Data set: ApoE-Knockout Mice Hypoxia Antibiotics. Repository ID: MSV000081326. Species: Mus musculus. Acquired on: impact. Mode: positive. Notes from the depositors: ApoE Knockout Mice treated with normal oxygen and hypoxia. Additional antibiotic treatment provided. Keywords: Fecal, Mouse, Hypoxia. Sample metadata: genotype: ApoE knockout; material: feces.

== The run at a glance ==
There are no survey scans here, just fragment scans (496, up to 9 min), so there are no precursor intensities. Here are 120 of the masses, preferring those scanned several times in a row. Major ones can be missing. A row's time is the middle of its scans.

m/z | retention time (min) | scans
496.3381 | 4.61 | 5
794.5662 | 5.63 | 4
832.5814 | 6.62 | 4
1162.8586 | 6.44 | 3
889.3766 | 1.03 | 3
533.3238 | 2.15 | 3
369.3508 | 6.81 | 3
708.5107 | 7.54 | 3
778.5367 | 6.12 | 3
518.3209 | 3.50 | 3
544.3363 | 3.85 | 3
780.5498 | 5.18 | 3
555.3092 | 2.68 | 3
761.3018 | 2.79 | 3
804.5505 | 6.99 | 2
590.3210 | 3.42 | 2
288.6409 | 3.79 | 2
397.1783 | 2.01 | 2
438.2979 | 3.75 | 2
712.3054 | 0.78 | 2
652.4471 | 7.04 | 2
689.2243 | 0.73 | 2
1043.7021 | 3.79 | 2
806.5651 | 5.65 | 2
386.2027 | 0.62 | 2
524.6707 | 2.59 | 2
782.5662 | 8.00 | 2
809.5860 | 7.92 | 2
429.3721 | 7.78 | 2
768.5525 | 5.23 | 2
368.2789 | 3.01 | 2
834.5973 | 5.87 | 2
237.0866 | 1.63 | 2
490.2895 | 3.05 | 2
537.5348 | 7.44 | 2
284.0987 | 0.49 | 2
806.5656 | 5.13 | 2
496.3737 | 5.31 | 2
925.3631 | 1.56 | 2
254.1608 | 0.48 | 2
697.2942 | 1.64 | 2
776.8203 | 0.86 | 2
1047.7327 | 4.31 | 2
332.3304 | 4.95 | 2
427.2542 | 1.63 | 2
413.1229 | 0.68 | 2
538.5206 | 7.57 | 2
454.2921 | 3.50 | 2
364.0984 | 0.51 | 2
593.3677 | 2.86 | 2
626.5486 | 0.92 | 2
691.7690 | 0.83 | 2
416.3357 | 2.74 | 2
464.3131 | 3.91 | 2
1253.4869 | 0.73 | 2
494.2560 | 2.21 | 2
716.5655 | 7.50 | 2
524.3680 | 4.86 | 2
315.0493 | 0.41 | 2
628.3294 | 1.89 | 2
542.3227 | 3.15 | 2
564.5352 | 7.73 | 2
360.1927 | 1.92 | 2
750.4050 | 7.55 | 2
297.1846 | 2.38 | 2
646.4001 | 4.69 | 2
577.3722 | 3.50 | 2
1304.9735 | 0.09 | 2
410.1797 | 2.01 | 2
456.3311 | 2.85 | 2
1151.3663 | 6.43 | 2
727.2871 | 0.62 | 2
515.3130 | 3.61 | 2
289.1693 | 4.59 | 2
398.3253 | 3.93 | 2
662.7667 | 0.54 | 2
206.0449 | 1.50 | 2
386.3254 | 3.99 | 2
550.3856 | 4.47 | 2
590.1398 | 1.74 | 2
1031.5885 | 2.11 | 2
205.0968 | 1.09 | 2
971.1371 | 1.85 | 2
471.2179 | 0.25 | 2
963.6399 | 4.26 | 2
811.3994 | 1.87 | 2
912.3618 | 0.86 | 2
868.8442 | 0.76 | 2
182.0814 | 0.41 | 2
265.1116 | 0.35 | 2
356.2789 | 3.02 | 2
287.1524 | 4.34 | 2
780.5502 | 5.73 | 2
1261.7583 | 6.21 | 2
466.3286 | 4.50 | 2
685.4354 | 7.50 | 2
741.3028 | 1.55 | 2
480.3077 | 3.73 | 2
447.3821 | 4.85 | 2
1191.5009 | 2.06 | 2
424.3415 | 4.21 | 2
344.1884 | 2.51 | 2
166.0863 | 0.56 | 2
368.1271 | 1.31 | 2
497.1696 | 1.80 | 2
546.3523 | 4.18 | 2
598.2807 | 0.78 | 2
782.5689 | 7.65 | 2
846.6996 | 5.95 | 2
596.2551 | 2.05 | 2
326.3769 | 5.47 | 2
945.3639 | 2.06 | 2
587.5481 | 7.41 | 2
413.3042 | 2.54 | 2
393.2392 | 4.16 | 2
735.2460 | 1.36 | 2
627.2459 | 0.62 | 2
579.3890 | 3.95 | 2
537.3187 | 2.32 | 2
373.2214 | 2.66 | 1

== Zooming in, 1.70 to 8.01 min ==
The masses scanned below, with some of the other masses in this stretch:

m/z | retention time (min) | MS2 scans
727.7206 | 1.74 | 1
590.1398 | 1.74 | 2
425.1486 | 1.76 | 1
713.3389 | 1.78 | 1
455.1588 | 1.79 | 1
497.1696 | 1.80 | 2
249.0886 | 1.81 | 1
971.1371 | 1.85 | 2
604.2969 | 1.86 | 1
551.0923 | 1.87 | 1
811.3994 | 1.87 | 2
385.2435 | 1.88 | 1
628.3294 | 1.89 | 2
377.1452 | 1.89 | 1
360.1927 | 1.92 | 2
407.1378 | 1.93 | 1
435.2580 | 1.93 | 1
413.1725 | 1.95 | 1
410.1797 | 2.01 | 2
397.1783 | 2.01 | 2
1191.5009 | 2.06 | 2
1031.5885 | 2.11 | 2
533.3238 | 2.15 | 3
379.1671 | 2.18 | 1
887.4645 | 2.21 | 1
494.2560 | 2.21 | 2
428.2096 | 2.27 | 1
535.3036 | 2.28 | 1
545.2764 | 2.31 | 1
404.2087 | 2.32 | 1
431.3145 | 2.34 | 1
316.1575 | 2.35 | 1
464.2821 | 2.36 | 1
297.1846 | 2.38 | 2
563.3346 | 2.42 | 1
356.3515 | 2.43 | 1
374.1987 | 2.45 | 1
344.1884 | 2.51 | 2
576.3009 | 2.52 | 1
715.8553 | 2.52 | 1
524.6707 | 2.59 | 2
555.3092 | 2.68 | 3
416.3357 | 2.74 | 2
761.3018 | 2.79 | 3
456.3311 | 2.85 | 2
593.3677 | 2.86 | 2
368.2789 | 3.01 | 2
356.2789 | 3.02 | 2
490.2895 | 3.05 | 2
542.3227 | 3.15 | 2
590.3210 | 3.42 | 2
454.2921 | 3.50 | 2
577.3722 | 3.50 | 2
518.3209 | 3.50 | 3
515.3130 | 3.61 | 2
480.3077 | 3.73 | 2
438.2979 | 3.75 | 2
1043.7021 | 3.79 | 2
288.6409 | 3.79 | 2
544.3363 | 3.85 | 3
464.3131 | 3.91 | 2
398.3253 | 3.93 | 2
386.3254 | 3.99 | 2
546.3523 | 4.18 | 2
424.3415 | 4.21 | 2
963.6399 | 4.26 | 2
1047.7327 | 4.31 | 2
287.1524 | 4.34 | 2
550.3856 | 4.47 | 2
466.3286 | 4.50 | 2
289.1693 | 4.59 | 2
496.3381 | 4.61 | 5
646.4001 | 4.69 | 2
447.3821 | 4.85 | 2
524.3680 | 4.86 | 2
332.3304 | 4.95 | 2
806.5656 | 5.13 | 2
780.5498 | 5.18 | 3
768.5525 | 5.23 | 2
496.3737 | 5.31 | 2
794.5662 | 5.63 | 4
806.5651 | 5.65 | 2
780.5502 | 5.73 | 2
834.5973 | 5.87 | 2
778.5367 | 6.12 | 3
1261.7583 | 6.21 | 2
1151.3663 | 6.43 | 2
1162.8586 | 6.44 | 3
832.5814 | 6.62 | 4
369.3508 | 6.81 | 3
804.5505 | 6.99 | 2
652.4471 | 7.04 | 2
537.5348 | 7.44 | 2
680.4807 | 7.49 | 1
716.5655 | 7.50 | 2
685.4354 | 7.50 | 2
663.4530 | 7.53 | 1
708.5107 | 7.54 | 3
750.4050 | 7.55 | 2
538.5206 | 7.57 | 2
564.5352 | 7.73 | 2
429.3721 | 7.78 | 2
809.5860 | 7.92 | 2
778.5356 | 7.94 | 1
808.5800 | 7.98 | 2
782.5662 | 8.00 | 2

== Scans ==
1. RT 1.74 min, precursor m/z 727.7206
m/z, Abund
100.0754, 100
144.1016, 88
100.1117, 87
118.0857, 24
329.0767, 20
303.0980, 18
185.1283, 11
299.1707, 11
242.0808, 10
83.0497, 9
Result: Small ions: 144.1016 C7H14NO2+, 118.0857 C5H12NO2+, 100.1117 C6H14N+, 100.0754 C5H10NO+, 83.0497 C5H7O+.

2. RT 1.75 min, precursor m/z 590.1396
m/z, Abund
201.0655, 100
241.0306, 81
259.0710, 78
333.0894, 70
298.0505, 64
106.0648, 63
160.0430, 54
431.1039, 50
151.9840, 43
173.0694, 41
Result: C22H32N5O8S3+; most likely C22H31N5O8S3 as [M+H]+. No structure assigned. (p = 0.80).
Possible structures for C22H31N5O8S3 [M+H]+ (probability):
CC1(C)SC(C(NC(=O)C(N)c2ccccc2)C(=O)NC(CSSCC(N)C(=O)O)C(=O)O)NC1C(=O)O (in silico) (0.21)
none of these (0.79)
Peaks:
m/z 106.0648 C7H8N+
m/z 151.9840 C3H6NO2S2+
m/z 160.0430 C6H10NO2S+
m/z 173.0694 C8H7N5+•

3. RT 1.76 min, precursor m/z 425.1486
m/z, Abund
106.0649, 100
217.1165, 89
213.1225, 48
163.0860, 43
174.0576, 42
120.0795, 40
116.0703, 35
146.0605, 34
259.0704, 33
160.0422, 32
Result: C18H25N4O6S+; most likely C18H24N4O6S as [M+H]+. No structure assigned. (p = 0.86). Likely class: Carboxylic acids and derivatives.
Possible structures for C18H24N4O6S [M+H]+ (probability):
CC1(C)SC(C(NC(=O)C(N)c2ccccc2)C(=O)NCC(=O)O)NC1C(=O)O (in silico) (0.08)
CC1(C)SC(C(NC(=O)C(NC(=O)CN)c2ccccc2)C(=O)O)NC1C(=O)O (in silico) (0.05)
none of these (0.87)
Peaks:
m/z 106.0649 C7H8N+
m/z 116.0703 C5H10NO2+
m/z 120.0795 C8H10N+
m/z 146.0605 C9H8NO+
m/z 160.0422 C6H10NO2S+
m/z 163.0860 C9H11N2O+
m/z 174.0576 C7H12NO2S+
m/z 213.1225 C10H17N2O3+

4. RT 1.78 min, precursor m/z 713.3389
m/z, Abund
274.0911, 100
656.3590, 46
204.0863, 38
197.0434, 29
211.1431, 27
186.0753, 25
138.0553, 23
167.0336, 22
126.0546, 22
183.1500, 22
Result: Small ions: 138.0553 C7H8NO2+.

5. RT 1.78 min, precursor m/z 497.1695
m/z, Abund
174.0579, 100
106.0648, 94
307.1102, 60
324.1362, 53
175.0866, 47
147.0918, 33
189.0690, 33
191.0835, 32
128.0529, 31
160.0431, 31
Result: Probably not a sample metabolite as such: calcium adduct ion, CaC17H35N3O9S+. (p = 0.57)

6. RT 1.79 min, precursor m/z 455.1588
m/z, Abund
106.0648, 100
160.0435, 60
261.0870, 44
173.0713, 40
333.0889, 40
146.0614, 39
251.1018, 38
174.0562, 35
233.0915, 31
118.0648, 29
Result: C19H27N4O7S+; most likely C19H26N4O7S as [M+H]+. No structure assigned. (p = 0.81).
Possible structures for C19H26N4O7S [M+H]+ (probability):
CC1(C)SC(C(NC(=O)C(N)c2ccccc2)C(=O)NC(CO)C(=O)O)NC1C(=O)O (in silico) (0.15)
none of these (0.85)
Peaks:
m/z 106.0648 C7H8N+
m/z 118.0648 C8H8N+
m/z 173.0713 C10H9N2O+
m/z 233.0915 C12H13N2O3+
m/z 251.1018 C12H15N2O4+
m/z 333.0889 C16H17N2O4S+

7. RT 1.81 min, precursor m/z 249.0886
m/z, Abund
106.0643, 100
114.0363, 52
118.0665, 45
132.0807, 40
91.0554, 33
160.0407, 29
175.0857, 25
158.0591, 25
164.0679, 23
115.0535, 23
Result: Small ions: 132.0807 C9H10N+, 115.0535 C9H7+, 106.0643 C7H8N+.

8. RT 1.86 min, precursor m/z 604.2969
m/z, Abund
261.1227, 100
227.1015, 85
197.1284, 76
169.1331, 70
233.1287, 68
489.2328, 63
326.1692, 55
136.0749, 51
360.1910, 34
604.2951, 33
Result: [M+H]+ of C29H41N5O9; probably beta-casochemotide-1, CC(C)C(NC(=O)C1CCCN1C(=O)C(N)Cc1ccc(O)cc1)C(=O)NC(CCC(=O)O)C(=O)N1CCCC1C(=O)O or a near isomer. (p = 0.73). Likely class: Polypeptides.
Peaks:
m/z 136.0749 C8H10NO+
m/z 169.1331 C9H17N2O+
m/z 197.1284 C10H17N2O2+
m/z 227.1015 C10H15N2O4+
m/z 233.1287 C13H17N2O2+
m/z 261.1227 C14H17N2O3+
m/z 326.1692 C15H24N3O5+
m/z 360.1910 C19H26N3O4+
m/z 489.2328 C24H33N4O7+
m/z 604.2951 C29H42N5O9+ (precursor)

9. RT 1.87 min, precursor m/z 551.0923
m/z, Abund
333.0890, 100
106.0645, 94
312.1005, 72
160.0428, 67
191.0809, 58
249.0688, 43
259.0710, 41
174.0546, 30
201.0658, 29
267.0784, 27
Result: Small ions: 106.0645 C7H8N+.

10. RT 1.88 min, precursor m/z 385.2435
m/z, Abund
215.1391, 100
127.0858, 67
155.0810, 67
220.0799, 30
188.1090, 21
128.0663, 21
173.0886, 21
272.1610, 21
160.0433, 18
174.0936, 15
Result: Tentative composition C18H33N4O5+. (p = 0.56).
Peaks:
m/z 127.0858 C6H11N2O+
m/z 155.0810 C7H11N2O2+
m/z 215.1391 C10H19N2O3+

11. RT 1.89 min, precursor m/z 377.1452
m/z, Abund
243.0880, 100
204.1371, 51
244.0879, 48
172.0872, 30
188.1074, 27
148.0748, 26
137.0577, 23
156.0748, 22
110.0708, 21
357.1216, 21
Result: Tentatively Riboflavin, Cc1cc2nc3c(=O)[nH]c(=O)nc-3n(CC(O)C(O)C(O)CO)c2cc1C (C17H20N4O6, [M+H]+). (p = 0.58). Likely class: Pteridines and derivatives.
Possible structures for C17H20N4O6 [M+H]+ (probability):
Riboflavin, Cc1cc2nc3c(=O)[nH]c(=O)nc-3n(CC(O)C(O)C(O)CO)c2cc1C (0.58)
Cc1ccc2c(nc3c(=O)[nH]c(=O)nc-3n2CC(O)C(O)C(O)CO)c1C (0.09)
none of these (0.33)
Peaks:
m/z 110.0708 C5H8N3+
m/z 137.0577 C6H7N3O+•
m/z 148.0748 C9H10NO+
m/z 172.0872 C10H10N3+
m/z 188.1074 C12H14NO+
m/z 204.1371 C13H18NO+
m/z 243.0880 C12H11N4O2+

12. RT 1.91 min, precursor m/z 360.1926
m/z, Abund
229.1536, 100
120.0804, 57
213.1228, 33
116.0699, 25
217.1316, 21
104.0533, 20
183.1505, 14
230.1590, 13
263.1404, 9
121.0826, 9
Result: C19H26N3O4+; most likely C19H25N3O4 as [M+H]+. No structure assigned. (p = 0.72).
Possible structures for C19H25N3O4 [M+H]+ (probability):
Phe-Pro-Pro, NC(Cc1ccccc1)C(=O)N1CCCC1C(=O)N1CCCC1C(=O)O (0.18)
Pro-Phe-Pro, O=C(NC(Cc1ccccc1)C(=O)N1CCCC1C(=O)O)C1CCCN1 (0.03)
none of these (0.79)
Peaks:
m/z 116.0699 C5H10NO2+
m/z 120.0804 C8H10N+
m/z 213.1228 C10H17N2O3+
m/z 229.1536 C11H21N2O3+

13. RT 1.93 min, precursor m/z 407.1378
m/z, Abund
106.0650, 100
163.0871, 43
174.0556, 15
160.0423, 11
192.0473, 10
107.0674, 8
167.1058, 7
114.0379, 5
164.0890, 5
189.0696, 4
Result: [M+H]+ of C18H22N4O5S; a weak lead is CNC(=O)NC(C(=O)NC1C(=O)N2C1SC(C)(C)C2C(=O)O)c1ccccc1 or something close to it. (p = 0.52). Likely class: Peptidomimetics.
Peaks:
m/z 106.0650 C7H8N+
m/z 114.0379 C5H8NS+
m/z 160.0423 C6H10NO2S+
m/z 163.0871 C9H11N2O+
m/z 167.1058 C10H15O2+
m/z 192.0473 C10H10NOS+

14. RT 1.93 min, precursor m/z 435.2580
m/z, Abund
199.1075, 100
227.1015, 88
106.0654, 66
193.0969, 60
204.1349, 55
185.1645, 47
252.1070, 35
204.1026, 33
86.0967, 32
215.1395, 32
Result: Tentative composition C22H35N4O5+. This scan alone may not settle the call. (p = 0.57).
Peaks:
m/z 86.0967 C5H12N+
m/z 106.0654 C7H8N+
m/z 185.1645 C10H21N2O+
m/z 193.0969 C10H13N2O2+
m/z 199.1075 C9H15N2O3+
m/z 215.1395 C10H19N2O3+
m/z 227.1015 C10H15N2O4+

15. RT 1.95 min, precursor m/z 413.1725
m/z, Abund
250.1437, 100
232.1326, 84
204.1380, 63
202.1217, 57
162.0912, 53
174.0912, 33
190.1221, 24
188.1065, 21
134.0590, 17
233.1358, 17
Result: Tentative composition C19H29N2O6S+. This scan alone may not settle the call. (p = 0.73).
Peaks:
m/z 134.0590 C8H8NO+
m/z 162.0912 C10H12NO+
m/z 174.0912 C11H12NO+
m/z 188.1065 C12H14NO+
m/z 190.1221 C12H16NO+
m/z 202.1217 C13H16NO+
m/z 204.1380 C13H18NO+
m/z 232.1326 C14H18NO2+
m/z 250.1437 C14H20NO3+

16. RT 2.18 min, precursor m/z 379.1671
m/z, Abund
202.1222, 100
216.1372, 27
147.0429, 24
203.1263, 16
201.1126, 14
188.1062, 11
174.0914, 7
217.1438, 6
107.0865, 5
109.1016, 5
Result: C19H27N2O4S+; most likely C19H26N2O4S as [M+H]+. No structure assigned. This scan alone may not settle the call. (p = 0.72).
Peaks:
m/z 109.1016 C8H13+
m/z 147.0429 C9H7O2+
m/z 174.0914 C11H12NO+
m/z 188.1062 C12H14NO+
m/z 201.1126 C10H17O4+
m/z 202.1222 C13H16NO+
m/z 216.1372 C14H18NO+
m/z 217.1438 C11H21O4+

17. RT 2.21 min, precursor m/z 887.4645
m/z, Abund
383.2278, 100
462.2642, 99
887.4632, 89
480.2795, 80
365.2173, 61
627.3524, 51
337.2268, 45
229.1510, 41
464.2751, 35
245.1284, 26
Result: C46H63N8O10+; most likely C46H62N8O10 as [M+H]+. No structure assigned. (p = 0.86).
Possible structures for C46H62N8O10 [M+H]+ (probability):
CCC(C)C(NC(=O)C1CCCN1C(=O)CNC(=O)C1CCCN1C(=O)C(Cc1ccccc1)NC(=O)C1CCCN1C(=O)C(N)Cc1ccc(O)cc1)C(=O)N1CCCC1C(=O)O (0.38)
CC(C)CC(NC(=O)C1CCCN1C(=O)CNC(=O)C1CCCN1C(=O)C(Cc1ccccc1)NC(=O)C1CCCN1C(=O)C(N)Cc1ccc(O)cc1)C(=O)N1CCCC1C(=O)O (in silico) (0.03)
none of these (0.59)
Peaks:
m/z 245.1284 C14H17N2O2+
m/z 337.2268 C22H29N2O+
m/z 887.4632 C46H63N8O10+ (precursor)

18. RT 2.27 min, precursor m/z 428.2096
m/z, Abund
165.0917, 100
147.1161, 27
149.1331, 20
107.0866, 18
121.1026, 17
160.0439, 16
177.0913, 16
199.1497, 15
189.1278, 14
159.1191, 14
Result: The ion is C21H34NO6S+. This scan alone may not settle the call.

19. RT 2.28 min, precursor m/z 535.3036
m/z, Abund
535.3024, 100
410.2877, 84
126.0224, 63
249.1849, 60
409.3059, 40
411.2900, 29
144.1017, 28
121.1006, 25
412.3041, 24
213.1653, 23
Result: C25H47N2O8S+; most likely C25H46N2O8S as [M+H]+. No structure assigned. (p = 0.78). Likely class: Fatty Acyls.
Possible structures for C25H46N2O8S [M+H]+ (probability):
C[N+](C)(C)CC(CC(=O)[O-])OC(=O)CCCCCCCC=CCCCCCC(=O)NCCS(=O)(=O)O (in silico) (0.22)
none of these (0.78)
Peaks:
m/z 121.1006 C9H13+
m/z 126.0224 C2H8NO3S+
m/z 144.1017 C7H14NO2+
m/z 249.1849 C16H25O2+
m/z 409.3059 C23H41N2O4+
m/z 410.2877 C23H40NO5+
m/z 412.3041 C23H42NO5+
m/z 535.3024 C25H47N2O8S+ (precursor)

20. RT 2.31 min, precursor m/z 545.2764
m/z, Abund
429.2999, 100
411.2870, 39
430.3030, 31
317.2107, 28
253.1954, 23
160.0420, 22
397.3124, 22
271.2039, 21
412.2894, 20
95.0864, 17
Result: Not annotated.

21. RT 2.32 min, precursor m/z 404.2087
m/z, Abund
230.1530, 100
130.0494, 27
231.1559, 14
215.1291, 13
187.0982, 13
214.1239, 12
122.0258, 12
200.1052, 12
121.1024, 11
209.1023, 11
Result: Tentative composition C19H34NO6S+. This scan alone may not settle the call.

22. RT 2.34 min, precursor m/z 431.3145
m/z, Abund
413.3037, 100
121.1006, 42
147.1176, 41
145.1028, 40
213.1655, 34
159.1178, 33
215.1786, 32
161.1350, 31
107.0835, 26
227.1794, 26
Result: [M+H-2H2O]+ of C27H46O6; probably CC(CCCC(CO)C(=O)O)C1CCC2C3C(O)CC4CC(O)CCC4(C)C3CC(O)C12C or a near isomer.

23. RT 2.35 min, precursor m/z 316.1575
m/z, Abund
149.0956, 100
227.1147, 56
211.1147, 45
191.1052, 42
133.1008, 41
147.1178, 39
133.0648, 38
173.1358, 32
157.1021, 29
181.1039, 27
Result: Tentative composition C15H26NO4S+. (p = 0.80).
Peaks:
m/z 133.0648 C9H9O+
m/z 133.1008 C10H13+
m/z 149.0956 C10H13O+
m/z 173.1358 C10H21S+
m/z 181.1039 C11H17S+
m/z 211.1147 C12H19OS+
m/z 227.1147 C11H17NO4+•

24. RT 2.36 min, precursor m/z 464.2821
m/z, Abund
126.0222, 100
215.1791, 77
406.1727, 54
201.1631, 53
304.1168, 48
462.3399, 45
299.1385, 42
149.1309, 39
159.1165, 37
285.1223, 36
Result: [M+H-H2O]+ of C26H43NO5S; a weak lead is CC(CCC(=O)NCCS(=O)(=O)O)C1CCC2C3CC=C4CC(O)CCC4(C)C3CCC12C or something close to it.

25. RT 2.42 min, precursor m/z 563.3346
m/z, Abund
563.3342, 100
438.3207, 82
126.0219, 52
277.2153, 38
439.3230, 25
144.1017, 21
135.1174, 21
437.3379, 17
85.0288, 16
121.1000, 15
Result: Tentative composition C27H51N2O8S+. (p = 0.72).
Possible structures for C27H50N2O8S [M+H]+ (probability):
C[N+](C)(C)CC(CC(=O)[O-])OC(=O)CCCCCCCC=CCCCCCCCC(=O)NCCS(=O)(=O)O (in silico) (0.18)
none of these (0.82)
Peaks:
m/z 85.0288 C4H5O2+
m/z 121.1000 C9H13+
m/z 126.0219 C2H8NO3S+
m/z 135.1174 C10H15+
m/z 144.1017 C7H14NO2+
m/z 277.2153 C18H29O2+
m/z 438.3207 C25H44NO5+
m/z 563.3342 C27H51N2O8S+ (precursor)

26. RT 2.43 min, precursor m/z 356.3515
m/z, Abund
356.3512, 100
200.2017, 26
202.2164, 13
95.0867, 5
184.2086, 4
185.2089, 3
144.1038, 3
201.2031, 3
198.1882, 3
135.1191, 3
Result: Tentative composition C22H46NO2+.

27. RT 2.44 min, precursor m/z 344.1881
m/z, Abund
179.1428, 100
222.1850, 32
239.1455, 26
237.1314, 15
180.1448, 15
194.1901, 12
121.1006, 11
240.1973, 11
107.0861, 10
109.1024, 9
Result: Tentative composition C17H30NO4S+. (p = 0.80).
Possible structures for C17H29NO4S [M+H]+ (probability):
CCC12CC3CC(O)(C1)CC(C(=O)NCCS(=O)(=O)CC)(C3)C2 (0.10)
none of these (0.90)
Peaks:
m/z 107.0861 C8H11+
m/z 121.1006 C9H13+
m/z 179.1428 C12H19O+
m/z 194.1901 C13H24N+
m/z 222.1850 C14H24NO+
m/z 237.1314 C14H21OS+
m/z 239.1455 C14H23OS+

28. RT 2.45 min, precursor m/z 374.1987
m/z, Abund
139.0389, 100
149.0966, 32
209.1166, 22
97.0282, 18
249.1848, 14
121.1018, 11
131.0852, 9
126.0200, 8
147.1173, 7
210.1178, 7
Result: Small ions: 149.0966 C10H13O+, 147.1173 C11H15+, 139.0389 C7H7O3+, 131.0852 C10H11+, 97.0282 C5H5O2+.

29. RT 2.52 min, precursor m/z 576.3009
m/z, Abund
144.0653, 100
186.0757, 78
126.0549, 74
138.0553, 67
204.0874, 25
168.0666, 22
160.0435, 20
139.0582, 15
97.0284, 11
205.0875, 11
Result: Tentative composition C27H46NO12+. (p = 0.75).
Peaks:
m/z 97.0284 C5H5O2+
m/z 126.0549 C6H8NO2+
m/z 138.0553 C7H8NO2+
m/z 144.0653 C6H10NO3+
m/z 186.0757 C8H12NO4+
m/z 205.0875 C15H11N+•

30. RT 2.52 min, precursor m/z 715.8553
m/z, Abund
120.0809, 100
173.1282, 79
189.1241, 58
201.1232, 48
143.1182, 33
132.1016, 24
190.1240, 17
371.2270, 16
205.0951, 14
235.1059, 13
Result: Small ions: 173.1282 C8H17N2O2+, 143.1182 C7H15N2O+, 132.1016 C6H14NO2+, 120.0809 C8H10N+. Possible markers: 120.0809 (phenylalanine immonium).

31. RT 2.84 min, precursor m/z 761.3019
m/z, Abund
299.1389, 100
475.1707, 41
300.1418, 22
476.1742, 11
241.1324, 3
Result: [M+H]+ of C39H44N4O12; a weak lead is Bilirubin glucuronide, C=CC1=C(C)C(=Cc2[nH]c(Cc3[nH]c(C=C4NC(=O)C(C)=C4C=C)c(C)c3CCC(=O)O)c(CCC(=O)OC3OC(C(=O)O)C(O)C(O)C3O)c2C)NC1=O or something close to it. (p = 0.53). Likely class: Tetrapyrroles and derivatives.
Possible structures for C39H44N4O12 [M+H]+ (probability):
Bilirubin glucuronide, C=CC1=C(C)C(=Cc2[nH]c(Cc3[nH]c(C=C4NC(=O)C(C)=C4C=C)c(C)c3CCC(=O)O)c(CCC(=O)OC3OC(C(=O)O)C(O)C(O)C3O)c2C)NC1=O (0.23)
mono(glucosyluronic acid)bilirubin, C=CC1=C(C)C(=Cc2[nH]c(Cc3[nH]c(C=C4NC(=O)C(C)=C4C=C)c(C)c3CCC(=O)OC3OC(C(=O)O)C(O)C(O)C3O)c(CCC(=O)O)c2C)NC1=O (0.21)
C=CC1=C(C)C(=Cc2[nH]c(Cc3[nH]c(C=C4NC(=O)C(C)=C4C=C)c(C)c3CCC(=O)O)c(CCC(=O)OC3C(O)C(O)OC(C(=O)O)C3O)c2C)NC1=O (0.03)
C=CC1=C(C)C(=Cc2[nH]c(Cc3[nH]c(C=C4NC(=O)C(C)=C4C=C)c(C)c3CCC(=O)O)c(CCC(=O)OC3C(O)OC(C(=O)O)C(O)C3O)c2C)NC1=O (0.03)
none of these (0.50)
Peaks:
m/z 299.1389 C17H19N2O3+
m/z 475.1707 C23H27N2O9+

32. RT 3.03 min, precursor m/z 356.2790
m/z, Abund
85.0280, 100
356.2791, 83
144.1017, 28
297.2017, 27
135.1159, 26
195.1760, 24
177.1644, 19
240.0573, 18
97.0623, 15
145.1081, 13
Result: Tentatively the lipid CAR 13:1 (C20H37NO4, [M+H]+). (p = 0.59).
Peaks:
m/z 85.0280 C4H5O2+
m/z 135.1159 C10H15+
m/z 144.1017 C7H14NO2+
m/z 356.2791 C20H38NO4+ (precursor)

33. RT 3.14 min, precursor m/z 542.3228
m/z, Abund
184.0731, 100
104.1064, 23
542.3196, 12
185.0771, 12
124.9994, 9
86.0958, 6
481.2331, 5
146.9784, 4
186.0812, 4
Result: Probably LPC 20:5, C28H48NO7P, as [M+H]+. (p = 0.79).
Peaks:
m/z 86.0958 C5H12N+
m/z 104.1064 C5H14NO+
m/z 124.9994 C2H6O4P+
m/z 184.0731 C5H15NO4P+
m/z 542.3196 C28H49NO7P+ (precursor)

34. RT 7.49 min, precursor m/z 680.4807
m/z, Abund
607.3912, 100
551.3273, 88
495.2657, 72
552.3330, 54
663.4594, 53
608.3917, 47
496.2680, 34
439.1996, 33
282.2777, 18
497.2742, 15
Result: Likely Tris(2,4-di-tert-butylphenyl)phosphate, CC(C)(C)c1ccc(OP(=O)(Oc2ccc(C(C)(C)C)cc2C(C)(C)C)Oc2ccc(C(C)(C)C)cc2C(C)(C)C)c(C(C)(C)C)c1 (C42H63O4P, [M+NH4]+). (p = 0.77). Likely class: Organic phosphoric acids and derivatives.
Possible structures for C42H63O4P [M+NH4]+ (probability):
Tris(2,4-di-tert-butylphenyl)phosphate, CC(C)(C)c1ccc(OP(=O)(Oc2ccc(C(C)(C)C)cc2C(C)(C)C)Oc2ccc(C(C)(C)C)cc2C(C)(C)C)c(C(C)(C)C)c1 (0.77)
none of these (0.23)
Peaks:
m/z 282.2777 C18H36NO+
m/z 495.2657 C30H40O4P+
m/z 551.3273 C34H48O4P+
m/z 552.3330 C34H49O4P+•
m/z 607.3912 C38H56O4P+ loss of C4H11N

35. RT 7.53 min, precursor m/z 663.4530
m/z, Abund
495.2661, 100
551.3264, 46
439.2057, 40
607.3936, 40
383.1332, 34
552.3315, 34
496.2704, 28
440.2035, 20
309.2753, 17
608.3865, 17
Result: Comes out with scan 34, and together they fit one molecule, C42H63O4P, as [M+NH4]+ there and [M+H]+ here. So this ion is probably C42H64O4P+.

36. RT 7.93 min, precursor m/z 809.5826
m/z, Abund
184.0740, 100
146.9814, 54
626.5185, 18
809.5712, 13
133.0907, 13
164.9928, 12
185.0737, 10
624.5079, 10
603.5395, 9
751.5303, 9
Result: Tentative composition C46H83NO8P+. The selected precursor is its M+1 isotope peak.

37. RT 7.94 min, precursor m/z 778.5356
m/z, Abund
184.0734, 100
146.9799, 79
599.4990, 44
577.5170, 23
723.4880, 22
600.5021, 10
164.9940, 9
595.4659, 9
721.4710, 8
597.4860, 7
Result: Tentative composition C42H78NNaO8P+. (p = 0.59). Likely class: Glycerophospholipids.
Peaks:
m/z 723.4880 C39H73NaO8P+ loss of C3H5N

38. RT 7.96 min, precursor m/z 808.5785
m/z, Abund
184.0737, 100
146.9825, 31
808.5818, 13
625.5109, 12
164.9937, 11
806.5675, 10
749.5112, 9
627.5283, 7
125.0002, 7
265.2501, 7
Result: Tentative composition C44H84NNaO8P+. (p = 0.74). Likely class: Glycerophospholipids. This scan alone may not settle the call.
Peaks:
m/z 265.2501 C16H34NaO+
m/z 749.5112 C41H75NaO8P+ loss of C3H9N
m/z 808.5818 C44H84NNaO8P+ (precursor)

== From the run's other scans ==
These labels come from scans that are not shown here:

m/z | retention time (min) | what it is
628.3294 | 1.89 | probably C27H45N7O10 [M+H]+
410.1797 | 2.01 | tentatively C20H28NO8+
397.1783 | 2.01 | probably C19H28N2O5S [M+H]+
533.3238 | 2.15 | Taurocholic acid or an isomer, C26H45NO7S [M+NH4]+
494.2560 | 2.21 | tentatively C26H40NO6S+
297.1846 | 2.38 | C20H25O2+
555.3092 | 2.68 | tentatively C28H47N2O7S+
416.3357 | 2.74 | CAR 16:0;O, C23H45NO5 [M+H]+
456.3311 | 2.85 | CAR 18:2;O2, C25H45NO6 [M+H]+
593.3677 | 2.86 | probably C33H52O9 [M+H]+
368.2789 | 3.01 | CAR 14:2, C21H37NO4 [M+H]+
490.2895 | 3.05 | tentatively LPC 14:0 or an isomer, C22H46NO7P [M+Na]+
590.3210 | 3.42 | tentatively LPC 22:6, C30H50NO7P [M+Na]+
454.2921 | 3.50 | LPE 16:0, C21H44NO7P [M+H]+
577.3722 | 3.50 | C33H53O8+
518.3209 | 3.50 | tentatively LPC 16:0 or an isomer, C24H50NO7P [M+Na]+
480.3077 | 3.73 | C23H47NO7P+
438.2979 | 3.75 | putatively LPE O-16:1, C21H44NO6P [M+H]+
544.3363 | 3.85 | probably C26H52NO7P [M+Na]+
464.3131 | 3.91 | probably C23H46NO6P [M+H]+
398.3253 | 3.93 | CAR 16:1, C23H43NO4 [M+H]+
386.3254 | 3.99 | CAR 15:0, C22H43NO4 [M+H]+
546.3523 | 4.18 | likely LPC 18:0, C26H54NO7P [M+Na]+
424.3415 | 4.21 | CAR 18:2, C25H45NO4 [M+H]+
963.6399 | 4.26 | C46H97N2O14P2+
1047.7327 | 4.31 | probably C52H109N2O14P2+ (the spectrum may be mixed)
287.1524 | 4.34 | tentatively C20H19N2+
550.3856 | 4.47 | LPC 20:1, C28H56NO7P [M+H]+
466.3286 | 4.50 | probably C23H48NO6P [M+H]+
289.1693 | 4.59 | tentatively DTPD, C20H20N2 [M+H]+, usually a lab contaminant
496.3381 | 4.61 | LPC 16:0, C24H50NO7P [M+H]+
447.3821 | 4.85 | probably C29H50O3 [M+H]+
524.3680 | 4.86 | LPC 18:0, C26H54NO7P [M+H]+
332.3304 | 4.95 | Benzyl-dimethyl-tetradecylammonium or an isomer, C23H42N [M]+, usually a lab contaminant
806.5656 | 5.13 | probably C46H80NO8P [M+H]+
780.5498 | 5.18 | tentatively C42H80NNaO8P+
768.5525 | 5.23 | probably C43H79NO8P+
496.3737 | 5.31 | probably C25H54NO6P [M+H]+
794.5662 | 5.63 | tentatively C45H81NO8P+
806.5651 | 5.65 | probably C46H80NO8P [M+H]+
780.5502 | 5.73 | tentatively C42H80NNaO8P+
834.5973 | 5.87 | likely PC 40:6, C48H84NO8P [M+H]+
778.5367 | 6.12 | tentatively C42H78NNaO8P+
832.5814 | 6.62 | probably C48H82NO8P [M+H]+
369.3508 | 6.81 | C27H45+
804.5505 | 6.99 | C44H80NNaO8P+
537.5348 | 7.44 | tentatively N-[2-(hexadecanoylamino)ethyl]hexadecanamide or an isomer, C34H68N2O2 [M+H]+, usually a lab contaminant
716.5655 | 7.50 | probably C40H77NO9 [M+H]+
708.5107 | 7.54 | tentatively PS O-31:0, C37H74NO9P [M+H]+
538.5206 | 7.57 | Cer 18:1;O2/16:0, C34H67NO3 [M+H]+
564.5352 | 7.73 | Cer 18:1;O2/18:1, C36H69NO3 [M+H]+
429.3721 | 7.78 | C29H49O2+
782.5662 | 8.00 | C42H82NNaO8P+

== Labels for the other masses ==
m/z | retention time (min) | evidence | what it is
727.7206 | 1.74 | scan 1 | not assigned
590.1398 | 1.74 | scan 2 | probably C22H31N5O8S3 [M+H]+
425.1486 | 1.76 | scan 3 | probably C18H24N4O6S [M+H]+
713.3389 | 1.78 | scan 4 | not assigned
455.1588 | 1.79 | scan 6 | probably C19H26N4O7S [M+H]+
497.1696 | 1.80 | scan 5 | probably a calcium adduct ion
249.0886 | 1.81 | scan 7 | not assigned
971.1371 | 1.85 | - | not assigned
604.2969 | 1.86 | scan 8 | likely beta-casochemotide-1 or an isomer, C29H41N5O9 [M+H]+
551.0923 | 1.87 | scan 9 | not assigned
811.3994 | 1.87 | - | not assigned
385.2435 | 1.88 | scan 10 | tentatively C18H33N4O5+
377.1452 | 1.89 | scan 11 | tentatively Riboflavin, C17H20N4O6 [M+H]+
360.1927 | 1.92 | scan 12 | probably C19H25N3O4 [M+H]+
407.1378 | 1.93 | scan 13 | tentatively CNC(=O)NC(C(=O)NC1C(=O)N2C1SC(C)(C)C2C(=O)O)c1ccccc1 or an isomer, C18H22N4O5S [M+H]+
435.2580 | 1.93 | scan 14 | tentatively C22H35N4O5+
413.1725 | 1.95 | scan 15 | tentatively C19H29N2O6S+
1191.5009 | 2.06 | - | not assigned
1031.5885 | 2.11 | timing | probably [2M+H]+ of the molecule that gives 533.3238 (Taurocholic acid or an isomer)
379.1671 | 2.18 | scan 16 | probably C19H26N2O4S [M+H]+
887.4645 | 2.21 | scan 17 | probably C46H62N8O10 [M+H]+
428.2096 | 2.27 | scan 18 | probably C21H34NO6S+
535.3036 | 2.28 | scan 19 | probably C25H46N2O8S [M+H]+
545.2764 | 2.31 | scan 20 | not assigned
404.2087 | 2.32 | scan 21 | tentatively C19H34NO6S+
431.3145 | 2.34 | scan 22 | likely CC(CCCC(CO)C(=O)O)C1CCC2C3C(O)CC4CC(O)CCC4(C)C3CC(O)C12C or an isomer, C27H46O6 [M+H-2H2O]+
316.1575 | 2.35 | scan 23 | tentatively C15H26NO4S+
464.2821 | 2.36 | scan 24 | tentatively CC(CCC(=O)NCCS(=O)(=O)O)C1CCC2C3CC=C4CC(O)CCC4(C)C3CCC12C or an isomer, C26H43NO5S [M+H-H2O]+
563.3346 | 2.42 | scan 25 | tentatively C27H51N2O8S+
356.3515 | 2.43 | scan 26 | tentatively C22H46NO2+
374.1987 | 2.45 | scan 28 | not assigned
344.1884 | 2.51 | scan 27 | tentatively C17H30NO4S+
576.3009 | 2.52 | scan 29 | tentatively C27H46NO12+
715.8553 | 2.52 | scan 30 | not assigned
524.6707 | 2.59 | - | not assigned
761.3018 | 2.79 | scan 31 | tentatively Bilirubin glucuronide or an isomer, C39H44N4O12 [M+H]+
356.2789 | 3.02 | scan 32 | tentatively CAR 13:1, C20H37NO4 [M+H]+
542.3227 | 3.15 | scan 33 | likely LPC 20:5, C28H48NO7P [M+H]+
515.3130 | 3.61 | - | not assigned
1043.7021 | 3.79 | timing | probably [2M+H]+ of the molecule that gives 544.3363 (C26H52NO7P)
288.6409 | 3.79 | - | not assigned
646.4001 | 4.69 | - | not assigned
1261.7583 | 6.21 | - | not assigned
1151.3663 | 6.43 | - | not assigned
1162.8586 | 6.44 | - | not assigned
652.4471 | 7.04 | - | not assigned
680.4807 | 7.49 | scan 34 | likely Tris(2,4-di-tert-butylphenyl)phosphate, C42H63O4P [M+NH4]+, usually a lab contaminant
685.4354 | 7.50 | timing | probably [M+Na]+ of the molecule that gives 680.4807 (likely Tris(2,4-di-tert-butylphenyl)phosphate), usually a lab contaminant
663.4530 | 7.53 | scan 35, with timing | probably [M+H]+ of the molecule that gives 680.4807 (likely Tris(2,4-di-tert-butylphenyl)phosphate), usually a lab contaminant
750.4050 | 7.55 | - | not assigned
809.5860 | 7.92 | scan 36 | perhaps an isotope peak of C46H83NO8P+
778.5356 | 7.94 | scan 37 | tentatively C42H78NNaO8P+
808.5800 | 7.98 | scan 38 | tentatively C44H84NNaO8P+

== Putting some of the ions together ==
- At 2.15 min, 2 masses probably come from one molecule, Taurocholic acid or an isomer (C26H45NO7S): 533.3238 [M+NH4]+ and 1031.5885 [2M+H]+.
- At 3.85 min, 2 masses probably come from one molecule, C26H52NO7P: 544.3363 [M+Na]+ and 1043.7021 [2M+H]+.
- At 7.49 min, 3 masses probably come from one molecule, likely Tris(2,4-di-tert-butylphenyl)phosphate (C42H63O4P), usually a lab contaminant: 680.4807 [M+NH4]+, 663.4530 [M+H]+ and 685.4354 [M+Na]+.